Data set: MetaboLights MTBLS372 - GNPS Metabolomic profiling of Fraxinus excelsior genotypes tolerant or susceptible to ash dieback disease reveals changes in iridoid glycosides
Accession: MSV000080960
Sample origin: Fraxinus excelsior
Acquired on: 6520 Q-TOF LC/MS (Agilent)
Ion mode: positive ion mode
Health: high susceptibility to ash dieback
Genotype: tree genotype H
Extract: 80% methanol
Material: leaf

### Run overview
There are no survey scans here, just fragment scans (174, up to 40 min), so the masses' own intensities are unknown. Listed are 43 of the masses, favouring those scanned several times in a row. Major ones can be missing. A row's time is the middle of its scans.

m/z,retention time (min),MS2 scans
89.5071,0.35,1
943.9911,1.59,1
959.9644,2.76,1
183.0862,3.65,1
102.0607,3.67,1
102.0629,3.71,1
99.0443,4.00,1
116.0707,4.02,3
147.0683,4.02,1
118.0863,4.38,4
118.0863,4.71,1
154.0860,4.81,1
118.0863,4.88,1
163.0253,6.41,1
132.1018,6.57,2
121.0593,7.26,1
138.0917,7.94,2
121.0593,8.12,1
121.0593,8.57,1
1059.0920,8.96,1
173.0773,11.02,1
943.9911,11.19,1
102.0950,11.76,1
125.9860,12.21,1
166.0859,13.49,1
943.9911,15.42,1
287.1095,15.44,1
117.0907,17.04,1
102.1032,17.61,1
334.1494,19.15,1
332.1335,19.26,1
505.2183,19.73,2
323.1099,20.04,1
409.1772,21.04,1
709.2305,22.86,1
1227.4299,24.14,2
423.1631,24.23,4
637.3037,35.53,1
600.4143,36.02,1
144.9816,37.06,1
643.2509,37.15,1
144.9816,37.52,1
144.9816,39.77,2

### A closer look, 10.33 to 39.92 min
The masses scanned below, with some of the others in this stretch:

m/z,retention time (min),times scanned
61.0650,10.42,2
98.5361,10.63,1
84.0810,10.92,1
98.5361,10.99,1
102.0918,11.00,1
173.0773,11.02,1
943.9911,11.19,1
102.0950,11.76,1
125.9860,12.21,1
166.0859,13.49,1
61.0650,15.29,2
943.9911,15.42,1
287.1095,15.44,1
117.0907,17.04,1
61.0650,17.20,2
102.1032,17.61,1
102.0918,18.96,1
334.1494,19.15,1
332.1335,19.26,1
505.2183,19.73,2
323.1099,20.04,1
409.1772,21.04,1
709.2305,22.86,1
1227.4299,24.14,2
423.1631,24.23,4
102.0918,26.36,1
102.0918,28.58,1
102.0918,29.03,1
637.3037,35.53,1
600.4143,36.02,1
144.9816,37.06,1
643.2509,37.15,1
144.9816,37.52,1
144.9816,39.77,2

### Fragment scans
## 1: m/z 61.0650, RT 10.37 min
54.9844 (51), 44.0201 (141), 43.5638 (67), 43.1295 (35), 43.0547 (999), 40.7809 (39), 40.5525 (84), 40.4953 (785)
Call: Likely formula C3H8O ([M+H]+, ion C3H9O+).
Peaks: 43.0547 C3H7+ (loss of H2O)

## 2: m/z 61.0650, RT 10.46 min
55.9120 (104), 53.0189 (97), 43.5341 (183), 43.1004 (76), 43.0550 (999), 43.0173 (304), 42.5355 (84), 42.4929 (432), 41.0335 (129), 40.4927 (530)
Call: The ion is C3H9O+. A better scan would help confirm this.

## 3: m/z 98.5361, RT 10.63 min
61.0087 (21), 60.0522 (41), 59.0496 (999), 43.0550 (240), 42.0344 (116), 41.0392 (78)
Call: No confident formula. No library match.

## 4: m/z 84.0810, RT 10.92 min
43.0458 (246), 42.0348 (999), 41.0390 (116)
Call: Likely formula C5H9N ([M+H]+, ion C5H10N+). Likely class: Organonitrogen compounds.
Peaks: 41.0390 C3H5+ (loss of C2H5N); 42.0348 C2H4N+ (loss of C3H6)
Possible structures for C5H9N [M+H]+ (probability): Isovaleronitrile, CC(C)CC#N 0.20; other 0.80

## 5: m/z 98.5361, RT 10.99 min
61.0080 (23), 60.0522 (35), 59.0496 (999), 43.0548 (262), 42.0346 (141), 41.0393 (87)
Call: No confident formula. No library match.

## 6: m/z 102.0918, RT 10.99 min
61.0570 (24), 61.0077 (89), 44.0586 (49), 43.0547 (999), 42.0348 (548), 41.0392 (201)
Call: Ion formula probably C5H12NO+.
Peaks: 41.0392 C3H5+ (loss of C2H7NO); 42.0348 C2H4N+ (loss of C3H8O); 43.0547 C3H7+ (loss of C2H5NO)

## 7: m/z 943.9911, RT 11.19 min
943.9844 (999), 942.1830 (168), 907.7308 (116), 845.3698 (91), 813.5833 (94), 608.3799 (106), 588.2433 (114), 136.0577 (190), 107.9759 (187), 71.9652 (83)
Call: No confident formula. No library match.

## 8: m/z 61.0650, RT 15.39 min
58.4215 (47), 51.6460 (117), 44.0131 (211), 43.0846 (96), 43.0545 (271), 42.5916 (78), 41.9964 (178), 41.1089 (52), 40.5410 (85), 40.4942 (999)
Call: Likely formula C3H8O ([M+H]+, ion C3H9O+). Much of the strong signal is not assigned to this ion.

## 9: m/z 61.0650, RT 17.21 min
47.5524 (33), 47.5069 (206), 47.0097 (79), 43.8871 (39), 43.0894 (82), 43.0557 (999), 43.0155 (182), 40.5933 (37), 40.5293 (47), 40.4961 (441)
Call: The ion is C3H9O+. A better scan would help confirm this.

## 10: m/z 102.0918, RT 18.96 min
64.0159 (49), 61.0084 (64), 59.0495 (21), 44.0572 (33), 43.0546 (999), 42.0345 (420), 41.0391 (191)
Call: Ion formula probably C5H12NO+.
Peaks: 41.0391 C3H5+ (loss of C2H7NO); 42.0345 C2H4N+ (loss of C3H8O); 43.0546 C3H7+ (loss of C2H5NO)

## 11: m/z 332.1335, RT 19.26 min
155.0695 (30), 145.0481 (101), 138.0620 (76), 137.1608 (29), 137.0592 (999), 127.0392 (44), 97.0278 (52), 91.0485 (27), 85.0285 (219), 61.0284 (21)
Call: Likely formula C14H18O8 ([M+NH4]+, ion C14H22NO8+).
Peaks: 85.0285 C4H5O2+; 97.0278 C5H5O2+; 127.0392 C6H7O3+; 137.0592 C8H9O2+; 145.0481 C6H9O4+

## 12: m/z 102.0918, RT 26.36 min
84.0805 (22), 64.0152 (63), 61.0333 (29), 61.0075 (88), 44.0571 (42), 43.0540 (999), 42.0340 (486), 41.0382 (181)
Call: Ion formula probably C5H12NO+.
Peaks: 41.0382 C3H5+ (loss of C2H7NO); 42.0340 C2H4N+ (loss of C3H8O); 43.0540 C3H7+ (loss of C2H5NO)

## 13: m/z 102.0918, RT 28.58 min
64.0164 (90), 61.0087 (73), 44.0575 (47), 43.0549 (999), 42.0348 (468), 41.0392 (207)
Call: Ion formula probably C5H12NO+.
Peaks: 41.0392 C3H5+ (loss of C2H7NO); 42.0348 C2H4N+ (loss of C3H8O); 43.0549 C3H7+ (loss of C2H5NO)

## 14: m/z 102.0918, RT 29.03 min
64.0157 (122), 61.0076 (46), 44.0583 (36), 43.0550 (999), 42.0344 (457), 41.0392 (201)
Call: Ion formula probably C5H12NO+.
Peaks: 41.0392 C3H5+ (loss of C2H7NO); 42.0344 C2H4N+ (loss of C3H8O); 43.0550 C3H7+ (loss of C2H5NO)

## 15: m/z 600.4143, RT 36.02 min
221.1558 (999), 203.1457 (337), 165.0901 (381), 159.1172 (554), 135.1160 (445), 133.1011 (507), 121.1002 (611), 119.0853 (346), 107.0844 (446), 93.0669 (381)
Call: Low-mass fragments fit 159.1172 C12H15+, 135.1160 C10H15+, 133.1011 C10H13+, 121.1002 C9H13+, 119.0853 C9H11+. No confident formula. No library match.

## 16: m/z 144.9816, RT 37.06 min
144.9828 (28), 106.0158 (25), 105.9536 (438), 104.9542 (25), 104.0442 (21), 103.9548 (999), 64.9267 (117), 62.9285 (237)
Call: Likely inorganic or metal-containing ion.

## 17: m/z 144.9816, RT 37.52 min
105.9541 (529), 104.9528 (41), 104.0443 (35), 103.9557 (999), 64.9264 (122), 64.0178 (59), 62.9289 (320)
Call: Likely inorganic or metal-containing ion.

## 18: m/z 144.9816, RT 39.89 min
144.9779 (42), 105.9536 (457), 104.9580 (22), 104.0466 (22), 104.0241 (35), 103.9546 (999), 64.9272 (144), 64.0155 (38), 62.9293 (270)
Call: Likely inorganic or metal-containing ion.

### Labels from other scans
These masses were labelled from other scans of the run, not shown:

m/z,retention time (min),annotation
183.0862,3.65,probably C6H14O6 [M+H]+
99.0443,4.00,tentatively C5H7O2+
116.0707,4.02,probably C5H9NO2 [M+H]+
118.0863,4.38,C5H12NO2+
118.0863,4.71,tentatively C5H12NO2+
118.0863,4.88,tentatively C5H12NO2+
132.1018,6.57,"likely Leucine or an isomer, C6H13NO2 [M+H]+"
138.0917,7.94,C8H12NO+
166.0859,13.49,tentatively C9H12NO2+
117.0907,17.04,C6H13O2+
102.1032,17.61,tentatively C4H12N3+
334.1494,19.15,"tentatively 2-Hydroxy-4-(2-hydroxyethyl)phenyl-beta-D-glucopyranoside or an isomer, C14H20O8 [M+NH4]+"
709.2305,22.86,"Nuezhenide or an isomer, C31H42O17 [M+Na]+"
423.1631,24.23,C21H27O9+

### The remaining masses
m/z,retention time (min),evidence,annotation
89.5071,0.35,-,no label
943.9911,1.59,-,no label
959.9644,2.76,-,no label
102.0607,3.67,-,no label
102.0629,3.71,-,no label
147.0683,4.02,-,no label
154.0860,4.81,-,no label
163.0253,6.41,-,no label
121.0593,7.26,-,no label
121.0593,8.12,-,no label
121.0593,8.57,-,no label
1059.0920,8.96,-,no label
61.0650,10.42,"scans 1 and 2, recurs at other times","probably C3H8O [M+H]+ (perhaps background, or a peak's tail)"
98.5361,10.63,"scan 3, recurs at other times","no label (perhaps background, or a peak's tail)"
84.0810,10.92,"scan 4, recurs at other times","probably C5H9N [M+H]+ (perhaps background, or a peak's tail)"
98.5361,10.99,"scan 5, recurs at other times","no label (perhaps background, or a peak's tail)"
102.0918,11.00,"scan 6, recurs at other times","tentatively C5H12NO+ (perhaps background, or a peak's tail)"
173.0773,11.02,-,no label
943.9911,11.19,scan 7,no label
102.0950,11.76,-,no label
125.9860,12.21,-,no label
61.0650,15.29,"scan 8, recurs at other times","probably C3H8O [M+H]+ (the spectrum may be mixed) (perhaps background, or a peak's tail)"
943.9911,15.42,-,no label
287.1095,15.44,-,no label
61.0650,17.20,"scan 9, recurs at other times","probably C3H9O+ (perhaps background, or a peak's tail)"
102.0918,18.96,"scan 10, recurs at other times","tentatively C5H12NO+ (perhaps background, or a peak's tail)"
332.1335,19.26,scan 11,probably C14H18O8 [M+NH4]+
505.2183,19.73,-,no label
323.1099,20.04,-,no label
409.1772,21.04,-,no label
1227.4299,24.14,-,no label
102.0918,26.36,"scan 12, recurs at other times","tentatively C5H12NO+ (perhaps background, or a peak's tail)"
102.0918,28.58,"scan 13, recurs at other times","tentatively C5H12NO+ (perhaps background, or a peak's tail)"
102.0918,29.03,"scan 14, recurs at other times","tentatively C5H12NO+ (perhaps background, or a peak's tail)"
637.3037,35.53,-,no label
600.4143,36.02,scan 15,no label
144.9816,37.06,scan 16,probably an inorganic or metal-containing ion
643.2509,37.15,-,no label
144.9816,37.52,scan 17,probably an inorganic or metal-containing ion
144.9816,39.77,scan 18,probably an inorganic or metal-containing ion